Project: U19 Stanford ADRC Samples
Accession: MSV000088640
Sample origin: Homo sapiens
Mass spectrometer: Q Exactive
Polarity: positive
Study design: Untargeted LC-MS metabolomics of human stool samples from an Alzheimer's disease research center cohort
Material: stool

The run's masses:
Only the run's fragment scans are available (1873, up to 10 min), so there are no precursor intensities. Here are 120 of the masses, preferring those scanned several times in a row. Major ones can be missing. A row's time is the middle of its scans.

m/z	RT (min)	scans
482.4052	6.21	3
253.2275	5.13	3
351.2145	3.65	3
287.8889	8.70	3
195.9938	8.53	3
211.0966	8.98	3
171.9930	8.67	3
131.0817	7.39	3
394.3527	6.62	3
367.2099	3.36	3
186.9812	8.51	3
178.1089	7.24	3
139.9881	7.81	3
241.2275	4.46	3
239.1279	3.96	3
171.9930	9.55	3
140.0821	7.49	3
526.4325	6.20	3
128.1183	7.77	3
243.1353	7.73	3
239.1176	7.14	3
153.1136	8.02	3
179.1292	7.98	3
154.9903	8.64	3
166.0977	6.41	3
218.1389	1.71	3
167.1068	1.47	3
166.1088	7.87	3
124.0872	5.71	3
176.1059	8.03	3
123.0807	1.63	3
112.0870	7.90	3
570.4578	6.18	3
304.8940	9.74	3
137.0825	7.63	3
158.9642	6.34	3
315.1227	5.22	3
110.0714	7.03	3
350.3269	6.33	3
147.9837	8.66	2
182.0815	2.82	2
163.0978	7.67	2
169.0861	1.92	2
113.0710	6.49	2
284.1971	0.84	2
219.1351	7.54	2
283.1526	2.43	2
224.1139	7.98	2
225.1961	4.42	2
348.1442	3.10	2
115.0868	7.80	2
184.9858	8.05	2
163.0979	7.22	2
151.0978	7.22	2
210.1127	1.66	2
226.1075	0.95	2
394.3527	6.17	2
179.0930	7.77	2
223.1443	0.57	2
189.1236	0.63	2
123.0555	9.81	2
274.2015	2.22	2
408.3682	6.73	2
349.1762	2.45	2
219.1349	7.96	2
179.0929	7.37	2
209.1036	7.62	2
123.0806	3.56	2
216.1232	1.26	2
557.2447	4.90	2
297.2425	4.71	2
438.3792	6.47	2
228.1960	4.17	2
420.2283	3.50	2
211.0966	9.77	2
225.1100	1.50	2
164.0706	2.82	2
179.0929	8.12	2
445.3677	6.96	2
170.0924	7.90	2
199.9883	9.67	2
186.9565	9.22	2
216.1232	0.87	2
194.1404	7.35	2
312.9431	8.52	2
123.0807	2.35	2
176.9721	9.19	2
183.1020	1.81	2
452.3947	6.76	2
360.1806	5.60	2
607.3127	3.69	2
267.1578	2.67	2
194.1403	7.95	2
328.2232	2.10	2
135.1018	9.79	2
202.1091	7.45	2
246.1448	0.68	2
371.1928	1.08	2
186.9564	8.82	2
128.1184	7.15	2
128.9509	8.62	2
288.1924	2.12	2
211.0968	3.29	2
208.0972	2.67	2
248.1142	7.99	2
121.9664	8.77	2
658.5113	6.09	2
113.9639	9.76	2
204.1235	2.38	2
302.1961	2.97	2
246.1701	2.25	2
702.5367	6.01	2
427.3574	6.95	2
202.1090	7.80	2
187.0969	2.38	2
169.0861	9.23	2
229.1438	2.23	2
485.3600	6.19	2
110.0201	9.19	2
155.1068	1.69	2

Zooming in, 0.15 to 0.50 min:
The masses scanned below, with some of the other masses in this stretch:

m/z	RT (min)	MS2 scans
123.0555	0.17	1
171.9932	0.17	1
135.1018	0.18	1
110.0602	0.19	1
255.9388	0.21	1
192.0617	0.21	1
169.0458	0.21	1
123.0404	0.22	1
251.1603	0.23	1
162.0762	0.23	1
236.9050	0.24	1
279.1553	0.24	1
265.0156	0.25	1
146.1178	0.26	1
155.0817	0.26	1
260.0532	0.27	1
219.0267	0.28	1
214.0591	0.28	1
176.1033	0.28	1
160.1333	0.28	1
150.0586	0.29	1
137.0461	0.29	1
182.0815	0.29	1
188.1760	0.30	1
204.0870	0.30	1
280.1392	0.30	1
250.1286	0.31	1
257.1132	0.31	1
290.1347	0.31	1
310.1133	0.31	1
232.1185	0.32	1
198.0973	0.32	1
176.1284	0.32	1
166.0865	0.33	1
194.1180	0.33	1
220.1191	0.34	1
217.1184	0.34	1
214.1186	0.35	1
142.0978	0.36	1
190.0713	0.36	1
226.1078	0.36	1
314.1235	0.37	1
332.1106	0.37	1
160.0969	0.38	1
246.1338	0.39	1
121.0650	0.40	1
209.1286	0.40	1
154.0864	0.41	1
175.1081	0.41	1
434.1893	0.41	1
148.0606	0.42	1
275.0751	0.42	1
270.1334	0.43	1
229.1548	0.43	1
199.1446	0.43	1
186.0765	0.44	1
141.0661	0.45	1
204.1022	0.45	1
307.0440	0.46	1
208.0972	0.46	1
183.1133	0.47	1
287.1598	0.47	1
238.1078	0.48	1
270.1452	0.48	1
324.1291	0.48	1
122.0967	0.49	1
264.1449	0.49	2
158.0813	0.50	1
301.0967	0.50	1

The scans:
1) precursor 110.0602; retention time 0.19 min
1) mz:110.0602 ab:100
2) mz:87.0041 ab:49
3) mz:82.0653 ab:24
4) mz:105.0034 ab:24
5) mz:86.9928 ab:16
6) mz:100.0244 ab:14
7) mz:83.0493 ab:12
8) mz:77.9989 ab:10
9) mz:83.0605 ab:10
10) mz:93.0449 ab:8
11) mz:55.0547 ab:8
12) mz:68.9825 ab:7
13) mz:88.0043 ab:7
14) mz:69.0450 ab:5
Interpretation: Composition C6H8NO+; not identified further. A better scan would help confirm this.

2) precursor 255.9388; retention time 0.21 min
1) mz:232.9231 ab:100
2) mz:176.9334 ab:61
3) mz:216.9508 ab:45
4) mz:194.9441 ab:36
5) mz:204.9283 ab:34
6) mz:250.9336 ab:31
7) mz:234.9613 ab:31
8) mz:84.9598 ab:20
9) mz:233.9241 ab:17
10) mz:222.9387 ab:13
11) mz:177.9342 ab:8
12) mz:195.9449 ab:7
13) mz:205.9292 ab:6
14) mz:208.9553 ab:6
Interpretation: Likely inorganic or metal-containing ion. Confidence 0.80.

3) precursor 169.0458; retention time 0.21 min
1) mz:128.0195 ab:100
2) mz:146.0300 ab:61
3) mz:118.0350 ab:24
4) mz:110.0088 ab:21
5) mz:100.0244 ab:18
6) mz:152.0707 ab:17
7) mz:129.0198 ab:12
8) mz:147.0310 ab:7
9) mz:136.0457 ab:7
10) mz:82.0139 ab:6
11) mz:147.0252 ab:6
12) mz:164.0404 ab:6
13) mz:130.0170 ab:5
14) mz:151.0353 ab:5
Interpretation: Reads as magnesium adduct ion (MgC5H9N2O3+). A better scan would help confirm this. Confidence 0.91.

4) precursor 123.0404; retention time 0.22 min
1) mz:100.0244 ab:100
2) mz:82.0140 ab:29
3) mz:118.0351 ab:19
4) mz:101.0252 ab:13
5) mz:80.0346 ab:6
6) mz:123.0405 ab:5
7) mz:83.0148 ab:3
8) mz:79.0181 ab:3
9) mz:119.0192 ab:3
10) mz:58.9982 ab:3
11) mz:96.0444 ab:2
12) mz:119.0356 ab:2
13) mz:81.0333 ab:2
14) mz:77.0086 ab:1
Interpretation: Reads as magnesium adduct ion (MgC4H7N2O+). Confidence 0.89.

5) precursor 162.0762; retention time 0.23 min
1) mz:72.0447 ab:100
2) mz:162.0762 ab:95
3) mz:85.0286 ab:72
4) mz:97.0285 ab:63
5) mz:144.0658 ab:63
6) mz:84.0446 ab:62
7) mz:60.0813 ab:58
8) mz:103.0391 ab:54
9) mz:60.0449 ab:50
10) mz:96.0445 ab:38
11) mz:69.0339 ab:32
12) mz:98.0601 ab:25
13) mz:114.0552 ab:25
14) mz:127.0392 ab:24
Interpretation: Assigned product ions: 144.0658 C6H10NO3+, 97.0285 C5H5O2+, 85.0286 C4H5O2+, 72.0447 C3H6NO+. Composition C6H12NO4+; not identified further. Confidence 1.00.

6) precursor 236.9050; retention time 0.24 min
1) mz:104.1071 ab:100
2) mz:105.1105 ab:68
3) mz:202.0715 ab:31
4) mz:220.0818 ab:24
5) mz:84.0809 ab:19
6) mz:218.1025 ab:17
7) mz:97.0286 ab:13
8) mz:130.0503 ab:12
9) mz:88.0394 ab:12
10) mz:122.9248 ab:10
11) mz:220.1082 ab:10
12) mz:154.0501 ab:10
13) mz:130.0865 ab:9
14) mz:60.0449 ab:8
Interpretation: No annotation.

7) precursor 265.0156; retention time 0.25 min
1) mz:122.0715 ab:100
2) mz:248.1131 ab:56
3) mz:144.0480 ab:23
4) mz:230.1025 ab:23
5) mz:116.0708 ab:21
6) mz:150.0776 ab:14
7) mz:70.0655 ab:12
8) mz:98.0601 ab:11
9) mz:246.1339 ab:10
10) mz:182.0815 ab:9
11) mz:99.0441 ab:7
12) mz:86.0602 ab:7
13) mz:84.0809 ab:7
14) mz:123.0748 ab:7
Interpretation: Unassigned.

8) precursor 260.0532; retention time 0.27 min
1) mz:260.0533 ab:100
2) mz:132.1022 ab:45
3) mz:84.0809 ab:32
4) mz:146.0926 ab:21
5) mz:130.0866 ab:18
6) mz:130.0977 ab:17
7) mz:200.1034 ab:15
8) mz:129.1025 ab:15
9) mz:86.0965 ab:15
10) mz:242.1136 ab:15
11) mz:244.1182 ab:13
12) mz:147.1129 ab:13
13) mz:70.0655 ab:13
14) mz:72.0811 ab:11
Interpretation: Ion formula probably C6H15NO8P+. A better scan would help confirm this. Confidence 0.82.

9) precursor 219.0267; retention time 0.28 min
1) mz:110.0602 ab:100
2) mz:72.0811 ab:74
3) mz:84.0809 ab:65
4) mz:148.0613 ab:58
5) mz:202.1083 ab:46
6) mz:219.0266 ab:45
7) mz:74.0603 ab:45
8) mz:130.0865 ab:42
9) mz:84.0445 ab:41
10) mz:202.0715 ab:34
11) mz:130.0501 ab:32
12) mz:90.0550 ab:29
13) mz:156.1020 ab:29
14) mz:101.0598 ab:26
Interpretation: By mass alone: 130.0501 C5H8NO3+, 90.0550 C3H8NO2+, 84.0445 C4H6NO+, 74.0603 C3H8NO+. Often a marker: 84.0445 (glutamate or glutamine fragment); isomers are possible.

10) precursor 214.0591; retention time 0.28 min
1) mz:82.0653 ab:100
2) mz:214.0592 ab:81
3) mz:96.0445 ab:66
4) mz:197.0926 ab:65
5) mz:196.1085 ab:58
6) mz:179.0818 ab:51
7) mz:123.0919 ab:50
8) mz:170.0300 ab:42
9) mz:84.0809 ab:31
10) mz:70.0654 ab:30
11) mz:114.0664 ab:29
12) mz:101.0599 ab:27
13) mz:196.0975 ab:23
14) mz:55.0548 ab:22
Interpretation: Ion formula probably C6H13KN3O3+. A better scan would help confirm this.

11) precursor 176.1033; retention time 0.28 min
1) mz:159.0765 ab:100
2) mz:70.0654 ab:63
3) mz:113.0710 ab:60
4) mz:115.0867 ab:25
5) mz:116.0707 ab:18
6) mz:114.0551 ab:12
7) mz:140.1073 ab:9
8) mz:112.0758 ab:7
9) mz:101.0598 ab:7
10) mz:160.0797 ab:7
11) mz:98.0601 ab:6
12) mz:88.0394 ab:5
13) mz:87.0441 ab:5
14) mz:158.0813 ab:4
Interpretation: Fragment formulas: 159.0765 C6H11N2O3+, 116.0707 C5H10NO2+, 115.0867 C5H11N2O+, 114.0551 C5H8NO2+, 113.0710 C5H9N2O+, 70.0654 C4H8N+. Formula C6H13N3O3, ion [M+H]+. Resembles Citrulline (O=C(N)NCCCC(N)C(=O)O) but not peak for peak; possibly an isomer. Belongs to Organic acids and derivatives / Carboxylic acids and derivatives.

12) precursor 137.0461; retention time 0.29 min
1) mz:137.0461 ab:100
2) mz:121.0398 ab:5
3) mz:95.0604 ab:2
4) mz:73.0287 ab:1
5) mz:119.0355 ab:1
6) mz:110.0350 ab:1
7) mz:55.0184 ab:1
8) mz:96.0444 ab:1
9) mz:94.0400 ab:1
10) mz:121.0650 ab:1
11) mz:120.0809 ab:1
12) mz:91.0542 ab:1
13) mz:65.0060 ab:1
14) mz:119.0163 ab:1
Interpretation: Fragments: 119.0355 C5H3N4+, 110.0350 C4H4N3O+, 94.0400 C4H4N3+, 55.0184 C3H3O+. Composition C5H5N4O+; not identified further.

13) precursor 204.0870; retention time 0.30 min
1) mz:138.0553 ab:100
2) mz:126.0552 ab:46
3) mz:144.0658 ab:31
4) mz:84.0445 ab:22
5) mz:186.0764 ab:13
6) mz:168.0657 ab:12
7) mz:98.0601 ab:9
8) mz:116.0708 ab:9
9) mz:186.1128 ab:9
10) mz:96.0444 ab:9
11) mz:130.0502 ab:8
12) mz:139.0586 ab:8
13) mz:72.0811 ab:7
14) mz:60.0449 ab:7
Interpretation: Likely N-acetylglucosamine, CC(=O)NC1C(O)OC(CO)C(O)C1O or a close isomer (C8H15NO6, [M+H-H2O]+). Confidence 0.76. Class: Organooxygen compounds.
Candidates for C8H15NO6 [M+H-H2O]+, with the chance of each:
N-acetylglucosamine, CC(=O)NC1C(O)OC(CO)C(O)C1O 44%
N-Acetyl-D-Mannosamine, CC(=O)NC(C=O)C(O)C(O)C(O)CO 5%
CC(=O)NC1C(O)C(O)OC(CO)C1O 4%
something else 47%

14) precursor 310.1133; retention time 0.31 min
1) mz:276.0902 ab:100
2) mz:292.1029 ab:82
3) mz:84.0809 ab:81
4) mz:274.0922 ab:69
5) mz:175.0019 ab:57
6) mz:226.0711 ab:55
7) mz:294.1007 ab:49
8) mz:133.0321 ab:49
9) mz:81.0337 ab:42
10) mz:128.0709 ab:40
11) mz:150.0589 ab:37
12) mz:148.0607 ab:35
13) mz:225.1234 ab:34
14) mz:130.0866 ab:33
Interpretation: Assigned ions: 292.1029 C11H18NO8+, 274.0922 C11H16NO7+, 84.0809 C5H10N+. Composition C11H20NO9+; not identified further. Confidence 0.93.

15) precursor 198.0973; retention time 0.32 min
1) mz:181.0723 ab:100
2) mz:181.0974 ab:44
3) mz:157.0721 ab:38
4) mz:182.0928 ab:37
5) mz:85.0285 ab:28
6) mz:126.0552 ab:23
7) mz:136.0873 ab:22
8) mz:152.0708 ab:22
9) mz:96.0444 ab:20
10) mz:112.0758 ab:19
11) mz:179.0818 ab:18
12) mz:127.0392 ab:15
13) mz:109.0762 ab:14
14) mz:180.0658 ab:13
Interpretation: Ion formula probably C6H16NO6+. A better scan would help confirm this.

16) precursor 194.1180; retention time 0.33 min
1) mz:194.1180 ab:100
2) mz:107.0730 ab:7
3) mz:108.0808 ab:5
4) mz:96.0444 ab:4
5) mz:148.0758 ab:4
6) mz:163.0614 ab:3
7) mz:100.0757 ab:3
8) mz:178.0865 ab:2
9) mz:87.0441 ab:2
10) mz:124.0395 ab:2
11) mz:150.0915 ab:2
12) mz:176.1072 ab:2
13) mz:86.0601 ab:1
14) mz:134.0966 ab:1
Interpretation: C11H16NO2+; most likely C11H15NO2 as [M+H]+. No structure assigned. Confidence 0.74.

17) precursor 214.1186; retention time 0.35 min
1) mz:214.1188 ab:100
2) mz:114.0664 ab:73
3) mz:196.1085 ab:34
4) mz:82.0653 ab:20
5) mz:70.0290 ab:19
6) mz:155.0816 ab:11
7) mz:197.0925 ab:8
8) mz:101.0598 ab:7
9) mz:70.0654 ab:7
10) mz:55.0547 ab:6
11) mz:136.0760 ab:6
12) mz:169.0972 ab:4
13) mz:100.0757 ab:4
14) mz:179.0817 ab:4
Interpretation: Assigned product ions: 197.0925 C9H13N2O3+, 196.1085 C9H14N3O2+, 155.0816 C7H11N2O2+, 114.0664 C4H8N3O+, 82.0653 C5H8N+, 70.0290 C3H4NO+. Composition C9H16N3O3+; not identified further. Confidence 0.98.

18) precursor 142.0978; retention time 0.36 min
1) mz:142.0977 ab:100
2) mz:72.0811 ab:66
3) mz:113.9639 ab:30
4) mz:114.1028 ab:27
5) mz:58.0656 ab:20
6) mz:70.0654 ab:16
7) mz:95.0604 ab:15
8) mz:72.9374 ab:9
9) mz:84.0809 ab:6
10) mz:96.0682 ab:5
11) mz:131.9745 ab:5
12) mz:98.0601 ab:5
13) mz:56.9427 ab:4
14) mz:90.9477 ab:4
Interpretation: Composition C6H12N3O+; not identified further. Confidence 0.95.
Candidates for C6H11N3O [M+H]+, with the chance of each:
2-imino-1,5,5-trimethylimidazolidin-4-one, CN1C(=N)NC(=O)C1(C)C 31%
something else 69%

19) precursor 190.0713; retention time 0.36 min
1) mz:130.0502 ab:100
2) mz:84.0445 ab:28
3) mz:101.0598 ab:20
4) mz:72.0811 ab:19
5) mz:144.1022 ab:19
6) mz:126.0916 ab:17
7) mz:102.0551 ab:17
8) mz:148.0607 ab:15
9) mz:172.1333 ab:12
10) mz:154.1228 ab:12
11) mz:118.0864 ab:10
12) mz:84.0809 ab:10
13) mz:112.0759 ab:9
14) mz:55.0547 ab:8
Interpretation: Assigned ions: 130.0502 C5H8NO3+, 84.0445 C4H6NO+. Likely N-acetyl-dl-glutamic acid, CC(=O)NC(CCC(=O)O)C(=O)O (C7H11NO5, [M+H]+). Confidence 0.86. Class: Carboxylic acids and derivatives.
Candidates for C7H11NO5 [M+H]+, with the chance of each:
N-acetyl-dl-glutamic acid, CC(=O)NC(CCC(=O)O)C(=O)O 86%
something else 14%

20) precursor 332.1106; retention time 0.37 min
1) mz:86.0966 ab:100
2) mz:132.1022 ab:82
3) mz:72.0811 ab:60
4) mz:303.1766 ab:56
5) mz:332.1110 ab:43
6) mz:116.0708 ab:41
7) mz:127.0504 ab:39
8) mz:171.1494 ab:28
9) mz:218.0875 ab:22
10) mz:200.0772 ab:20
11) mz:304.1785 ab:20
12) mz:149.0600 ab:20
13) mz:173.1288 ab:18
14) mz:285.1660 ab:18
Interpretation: Tentative formulas, best first: C13H14N7O4+, score 0.11. By mass alone: 132.1022 C6H14NO2+, 127.0504 C5H7N2O2+, 116.0708 C5H10NO2+, 86.0966 C5H12N+, 72.0811 C4H10N+. Often a marker: 86.0966 (leucine or isoleucine immonium); isomers are possible.

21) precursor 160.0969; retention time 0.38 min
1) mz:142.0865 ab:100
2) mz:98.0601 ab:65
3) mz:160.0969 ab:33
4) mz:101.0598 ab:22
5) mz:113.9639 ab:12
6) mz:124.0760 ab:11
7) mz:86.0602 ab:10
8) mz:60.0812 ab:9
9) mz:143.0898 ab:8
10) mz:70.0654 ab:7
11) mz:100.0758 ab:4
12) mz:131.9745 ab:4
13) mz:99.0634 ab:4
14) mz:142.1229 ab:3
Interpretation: Composition C7H14NO3+; not identified further. Confidence 1.00. Class: Pyrrolidines.

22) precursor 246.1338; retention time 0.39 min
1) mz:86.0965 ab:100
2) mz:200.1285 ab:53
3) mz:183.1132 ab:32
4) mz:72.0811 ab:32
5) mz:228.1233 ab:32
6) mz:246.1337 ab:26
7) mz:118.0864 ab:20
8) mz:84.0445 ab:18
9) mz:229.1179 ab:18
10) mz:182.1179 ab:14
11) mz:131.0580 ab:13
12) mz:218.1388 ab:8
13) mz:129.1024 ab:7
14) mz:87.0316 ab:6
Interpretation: Assigned product ions: 228.1233 C11H18NO4+, 200.1285 C10H18NO3+, 118.0864 C5H12NO2+, 86.0965 C5H12N+, 84.0445 C4H6NO+, 72.0811 C4H10N+. Composition C11H20NO5+; not identified further. Confidence 0.95. Class: Carboxylic acids and derivatives.

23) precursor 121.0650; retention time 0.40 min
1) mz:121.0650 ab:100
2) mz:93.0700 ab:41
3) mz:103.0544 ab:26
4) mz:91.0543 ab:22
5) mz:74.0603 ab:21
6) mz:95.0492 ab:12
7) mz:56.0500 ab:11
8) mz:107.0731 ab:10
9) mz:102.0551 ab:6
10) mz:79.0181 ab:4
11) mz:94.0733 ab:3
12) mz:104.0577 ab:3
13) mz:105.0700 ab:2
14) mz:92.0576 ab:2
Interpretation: Composition C8H9O+; not identified further. A better scan would help confirm this. Confidence 0.98.

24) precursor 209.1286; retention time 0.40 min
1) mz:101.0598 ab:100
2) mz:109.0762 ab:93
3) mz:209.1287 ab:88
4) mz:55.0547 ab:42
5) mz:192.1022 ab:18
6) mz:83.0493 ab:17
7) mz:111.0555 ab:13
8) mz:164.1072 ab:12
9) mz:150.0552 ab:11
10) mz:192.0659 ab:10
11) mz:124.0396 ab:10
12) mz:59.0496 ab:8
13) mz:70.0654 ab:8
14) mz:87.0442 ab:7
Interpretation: Assigned ions: 192.1022 C11H14NO2+, 109.0762 C6H9N2+, 101.0598 C5H9O2+, 55.0547 C4H7+. Ion formula probably C11H17N2O2+. Confidence 0.84.

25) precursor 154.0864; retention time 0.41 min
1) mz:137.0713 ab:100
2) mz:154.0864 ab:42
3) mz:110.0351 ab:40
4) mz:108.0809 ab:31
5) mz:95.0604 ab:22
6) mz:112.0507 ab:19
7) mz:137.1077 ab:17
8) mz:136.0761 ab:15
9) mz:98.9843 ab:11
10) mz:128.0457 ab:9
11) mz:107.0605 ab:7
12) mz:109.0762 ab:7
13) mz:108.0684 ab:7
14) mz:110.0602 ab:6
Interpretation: Composition C8H12NO2+; not identified further. A better scan would help confirm this.

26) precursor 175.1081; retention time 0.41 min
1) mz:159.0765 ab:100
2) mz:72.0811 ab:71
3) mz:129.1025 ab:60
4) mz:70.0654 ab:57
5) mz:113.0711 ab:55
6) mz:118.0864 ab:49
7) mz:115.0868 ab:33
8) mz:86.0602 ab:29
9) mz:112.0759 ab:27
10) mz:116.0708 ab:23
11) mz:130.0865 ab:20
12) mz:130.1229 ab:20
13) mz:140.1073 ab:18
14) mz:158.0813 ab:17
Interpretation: Assigned product ions: 159.0765 C6H11N2O3+, 129.1025 C6H13N2O+, 72.0811 C4H10N+, 70.0654 C4H8N+. Likely Gly-Val, CC(C)C(NC(=O)CN)C(=O)O or a close isomer (C7H14N2O3, [M+H]+). Confidence 0.83. Class: Carboxylic acids and derivatives.

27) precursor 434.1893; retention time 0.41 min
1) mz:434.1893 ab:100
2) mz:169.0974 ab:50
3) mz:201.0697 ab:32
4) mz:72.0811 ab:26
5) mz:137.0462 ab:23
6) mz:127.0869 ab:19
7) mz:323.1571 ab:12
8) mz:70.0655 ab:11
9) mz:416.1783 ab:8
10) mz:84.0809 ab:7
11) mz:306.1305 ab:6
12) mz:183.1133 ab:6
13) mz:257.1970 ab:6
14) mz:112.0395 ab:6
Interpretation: Fragment formulas: 323.1571 C12H27N4O2S2+, 169.0974 C8H13N2O2+, 127.0869 C6H11N2O+, 72.0811 C4H10N+. C17H32N5O4S2+; most likely C17H31N5O4S2 as [M+H]+. No structure assigned. Confidence 0.85. Class: Carboxylic acids and derivatives.

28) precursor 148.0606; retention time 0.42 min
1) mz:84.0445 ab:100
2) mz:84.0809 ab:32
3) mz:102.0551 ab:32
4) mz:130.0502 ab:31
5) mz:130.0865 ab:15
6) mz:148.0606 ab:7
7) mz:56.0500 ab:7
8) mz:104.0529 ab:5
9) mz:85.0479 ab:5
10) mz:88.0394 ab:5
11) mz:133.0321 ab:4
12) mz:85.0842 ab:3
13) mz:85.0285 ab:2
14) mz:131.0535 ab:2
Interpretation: Neutral losses: CH2O2 (formic acid (or H2O + CO)) to 102.0551. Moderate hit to glutamic acid, NC(CCC(=O)O)C(=O)O; C5H9NO4 as [M+H]+. The formula is firmer than the structure. Compound class: Organic acids and derivatives / Carboxylic acids and derivatives.

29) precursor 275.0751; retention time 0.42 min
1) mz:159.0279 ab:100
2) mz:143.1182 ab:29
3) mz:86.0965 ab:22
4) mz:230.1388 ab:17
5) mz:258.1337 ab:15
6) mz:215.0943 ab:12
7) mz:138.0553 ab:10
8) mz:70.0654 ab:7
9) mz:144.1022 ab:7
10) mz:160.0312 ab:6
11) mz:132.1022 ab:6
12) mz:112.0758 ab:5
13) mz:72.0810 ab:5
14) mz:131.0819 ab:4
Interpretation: Peaks explained: 159.0279 C5H4N4NaO+, 138.0553 C7H8NO2+, 112.0758 C6H10NO+, 72.0810 C4H10N+, 70.0654 C4H8N+. [M+Na]+ of C10H12N4O4; best candidate, uncertain: Deoxyinosine, O=c1[nH]cnc2c1ncn2C1CC(O)C(CO)O1. Confidence 0.70. Class: Purine nucleosides.
Candidates for C10H12N4O4 [M+Na]+, with the chance of each:
Deoxyinosine, O=c1[nH]cnc2c1ncn2C1CC(O)C(CO)O1 70%
something else 30%

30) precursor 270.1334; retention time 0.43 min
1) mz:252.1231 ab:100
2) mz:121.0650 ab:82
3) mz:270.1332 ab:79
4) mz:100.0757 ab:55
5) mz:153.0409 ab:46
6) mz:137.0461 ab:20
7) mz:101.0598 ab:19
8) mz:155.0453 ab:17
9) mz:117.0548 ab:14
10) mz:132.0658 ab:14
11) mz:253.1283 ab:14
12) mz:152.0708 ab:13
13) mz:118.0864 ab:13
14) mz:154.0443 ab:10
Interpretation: Ion formula probably C13H20NO5+. This ion alone may not settle the call. Confidence 0.76.

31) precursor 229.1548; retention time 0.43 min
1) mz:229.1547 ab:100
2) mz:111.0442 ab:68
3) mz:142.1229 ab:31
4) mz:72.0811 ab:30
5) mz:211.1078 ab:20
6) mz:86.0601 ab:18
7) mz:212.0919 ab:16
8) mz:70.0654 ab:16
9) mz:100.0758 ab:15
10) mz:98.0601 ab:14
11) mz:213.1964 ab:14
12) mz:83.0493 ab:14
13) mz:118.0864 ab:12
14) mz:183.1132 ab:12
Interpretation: Fragments: 142.1229 C8H16NO+, 111.0442 C6H7O2+, 72.0811 C4H10N+. C11H21N2O3+; most likely C11H20N2O3 as [M+H]+. No structure assigned. Confidence 0.85.

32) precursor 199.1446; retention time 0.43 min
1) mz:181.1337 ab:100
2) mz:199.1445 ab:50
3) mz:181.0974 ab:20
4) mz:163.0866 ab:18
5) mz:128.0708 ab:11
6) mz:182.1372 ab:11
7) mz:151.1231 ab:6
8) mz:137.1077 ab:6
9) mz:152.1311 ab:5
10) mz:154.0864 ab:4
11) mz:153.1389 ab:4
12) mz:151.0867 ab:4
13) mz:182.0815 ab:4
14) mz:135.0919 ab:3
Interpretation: Peaks explained: 181.1337 C10H17N2O+, 151.1231 C9H15N2+, 128.0708 C6H10NO2+. Ion formula probably C10H19N2O2+. Confidence 0.74.

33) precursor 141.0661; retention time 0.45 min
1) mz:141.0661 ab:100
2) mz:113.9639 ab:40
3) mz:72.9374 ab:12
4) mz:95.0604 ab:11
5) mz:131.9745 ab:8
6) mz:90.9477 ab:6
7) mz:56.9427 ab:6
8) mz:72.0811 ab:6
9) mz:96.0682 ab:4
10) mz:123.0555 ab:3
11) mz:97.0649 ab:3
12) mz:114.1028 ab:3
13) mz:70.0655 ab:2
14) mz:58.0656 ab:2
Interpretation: Assigned product ions: 123.0555 C6H7N2O+, 95.0604 C5H7N2+, 70.0655 C4H8N+. Ion formula probably C6H9N2O2+.

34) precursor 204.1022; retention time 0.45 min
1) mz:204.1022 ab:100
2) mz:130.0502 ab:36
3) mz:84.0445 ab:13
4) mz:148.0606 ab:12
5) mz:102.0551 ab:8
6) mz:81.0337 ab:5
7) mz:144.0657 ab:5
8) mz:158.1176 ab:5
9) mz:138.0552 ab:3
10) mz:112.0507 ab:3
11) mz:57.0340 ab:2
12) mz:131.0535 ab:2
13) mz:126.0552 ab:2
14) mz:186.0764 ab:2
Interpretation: Ion formula probably C12H14NO2+. This ion alone may not settle the call.

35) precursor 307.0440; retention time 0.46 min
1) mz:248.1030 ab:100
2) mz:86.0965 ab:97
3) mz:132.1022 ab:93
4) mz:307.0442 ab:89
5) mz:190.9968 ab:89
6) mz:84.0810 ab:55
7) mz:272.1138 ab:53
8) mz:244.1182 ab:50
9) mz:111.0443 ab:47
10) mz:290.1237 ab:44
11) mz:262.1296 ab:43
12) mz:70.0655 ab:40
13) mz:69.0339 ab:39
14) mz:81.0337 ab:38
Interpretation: By mass alone: 111.0443 C6H7O2+, 86.0965 C5H12N+, 84.0810 C5H10N+, 70.0655 C4H8N+, 69.0339 C4H5O+. Often a marker: 86.0965 (leucine or isoleucine immonium), 84.0810 (lysine or pipecolate immonium), 70.0655 (proline immonium); isomers are possible.

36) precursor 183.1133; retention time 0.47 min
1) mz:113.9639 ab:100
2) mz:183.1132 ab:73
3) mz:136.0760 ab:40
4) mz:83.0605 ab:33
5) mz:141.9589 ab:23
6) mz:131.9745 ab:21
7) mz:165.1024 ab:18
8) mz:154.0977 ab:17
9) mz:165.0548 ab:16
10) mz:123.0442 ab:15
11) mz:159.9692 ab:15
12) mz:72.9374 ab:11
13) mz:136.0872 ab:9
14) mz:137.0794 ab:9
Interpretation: Ion formula probably C9H15N2O2+. A better scan would help confirm this.

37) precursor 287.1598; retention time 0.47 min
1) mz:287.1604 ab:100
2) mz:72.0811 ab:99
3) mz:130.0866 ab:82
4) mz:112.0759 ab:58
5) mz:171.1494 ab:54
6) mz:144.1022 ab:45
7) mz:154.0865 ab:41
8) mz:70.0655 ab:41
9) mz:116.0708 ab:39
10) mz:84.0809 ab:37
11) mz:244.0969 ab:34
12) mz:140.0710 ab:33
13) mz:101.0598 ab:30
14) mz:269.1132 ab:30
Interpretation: Assigned product ions: 130.0866 C6H12NO2+, 112.0759 C6H10NO+, 72.0811 C4H10N+. C13H23N2O5+; most likely C13H22N2O5 as [M+H]+. No structure assigned. Confidence 0.76. Class: Carboxylic acids and derivatives.

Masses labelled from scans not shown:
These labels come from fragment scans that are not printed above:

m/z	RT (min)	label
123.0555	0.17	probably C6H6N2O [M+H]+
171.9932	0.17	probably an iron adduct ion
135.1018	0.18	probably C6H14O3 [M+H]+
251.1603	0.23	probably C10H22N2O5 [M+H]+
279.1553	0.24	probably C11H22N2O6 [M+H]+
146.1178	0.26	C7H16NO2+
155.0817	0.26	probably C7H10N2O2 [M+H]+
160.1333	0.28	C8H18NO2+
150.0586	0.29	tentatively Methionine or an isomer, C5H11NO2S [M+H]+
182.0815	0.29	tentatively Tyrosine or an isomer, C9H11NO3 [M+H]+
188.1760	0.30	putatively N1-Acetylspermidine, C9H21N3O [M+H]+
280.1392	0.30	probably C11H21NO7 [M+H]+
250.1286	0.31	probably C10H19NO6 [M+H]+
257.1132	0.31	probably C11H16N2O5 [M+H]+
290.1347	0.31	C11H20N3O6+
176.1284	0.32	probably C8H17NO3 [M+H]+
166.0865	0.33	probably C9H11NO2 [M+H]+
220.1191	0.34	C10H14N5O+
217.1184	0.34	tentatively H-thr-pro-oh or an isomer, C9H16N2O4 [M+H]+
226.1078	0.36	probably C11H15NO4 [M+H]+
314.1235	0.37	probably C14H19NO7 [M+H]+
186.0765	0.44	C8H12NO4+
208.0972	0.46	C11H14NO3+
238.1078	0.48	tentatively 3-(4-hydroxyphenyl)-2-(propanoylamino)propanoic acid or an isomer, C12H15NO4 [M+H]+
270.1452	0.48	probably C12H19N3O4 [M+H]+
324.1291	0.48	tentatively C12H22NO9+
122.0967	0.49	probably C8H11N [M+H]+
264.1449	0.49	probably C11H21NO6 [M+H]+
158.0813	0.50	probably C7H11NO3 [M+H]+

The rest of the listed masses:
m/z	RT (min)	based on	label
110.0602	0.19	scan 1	probably C6H8NO+
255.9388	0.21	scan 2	probably an inorganic or metal-containing ion
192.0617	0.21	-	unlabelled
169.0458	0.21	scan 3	probably a magnesium adduct ion
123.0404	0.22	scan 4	probably a magnesium adduct ion
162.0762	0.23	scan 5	C6H12NO4+
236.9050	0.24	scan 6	unlabelled
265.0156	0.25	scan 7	unlabelled
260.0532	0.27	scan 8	tentatively C6H15NO8P+
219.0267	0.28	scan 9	unlabelled
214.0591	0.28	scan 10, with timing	probably [M+K]+ of the molecule that gives 176.1033 (tentatively Citrulline or an isomer)
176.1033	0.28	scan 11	tentatively Citrulline or an isomer, C6H13N3O3 [M+H]+
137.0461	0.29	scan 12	probably C5H5N4O+
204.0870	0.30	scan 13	likely N-acetylglucosamine or an isomer, C8H15NO6 [M+H-H2O]+
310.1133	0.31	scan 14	C11H20NO9+
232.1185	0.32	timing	probably [M+H-H2O]+ of the molecule that gives 250.1286 (C10H19NO6)
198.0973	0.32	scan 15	tentatively C6H16NO6+
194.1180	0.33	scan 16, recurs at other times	probably C11H15NO2 [M+H]+ (perhaps background, or a peak's tail)
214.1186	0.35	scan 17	C9H16N3O3+
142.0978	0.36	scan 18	C6H12N3O+
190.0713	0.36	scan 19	likely N-acetyl-dl-glutamic acid, C7H11NO5 [M+H]+
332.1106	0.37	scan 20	unlabelled
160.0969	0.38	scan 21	C7H14NO3+
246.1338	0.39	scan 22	C11H20NO5+
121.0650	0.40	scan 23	probably C8H9O+
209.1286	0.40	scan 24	tentatively C11H17N2O2+
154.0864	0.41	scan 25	probably C8H12NO2+
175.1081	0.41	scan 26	likely Gly-Val or an isomer, C7H14N2O3 [M+H]+
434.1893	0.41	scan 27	probably C17H31N5O4S2 [M+H]+
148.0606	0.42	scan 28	tentatively glutamic acid or an isomer, C5H9NO4 [M+H]+
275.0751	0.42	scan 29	tentatively Deoxyinosine, C10H12N4O4 [M+Na]+
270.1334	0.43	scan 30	tentatively C13H20NO5+
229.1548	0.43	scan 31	probably C11H20N2O3 [M+H]+
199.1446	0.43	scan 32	tentatively C10H19N2O2+
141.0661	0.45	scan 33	tentatively C6H9N2O2+
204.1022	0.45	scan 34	tentatively C12H14NO2+
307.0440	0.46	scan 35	unlabelled
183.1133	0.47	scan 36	tentatively C9H15N2O2+
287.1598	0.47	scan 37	probably C13H22N2O5 [M+H]+
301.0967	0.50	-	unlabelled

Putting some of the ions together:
- At 0.28 min, 2 masses probably come from one molecule, tentatively Citrulline or an isomer (C6H13N3O3): 176.1033 [M+H]+ and 214.0591 [M+K]+.
- At 0.31 min, 2 masses probably come from one molecule, C10H19NO6: 250.1286 [M+H]+ and 232.1185 [M+H-H2O]+.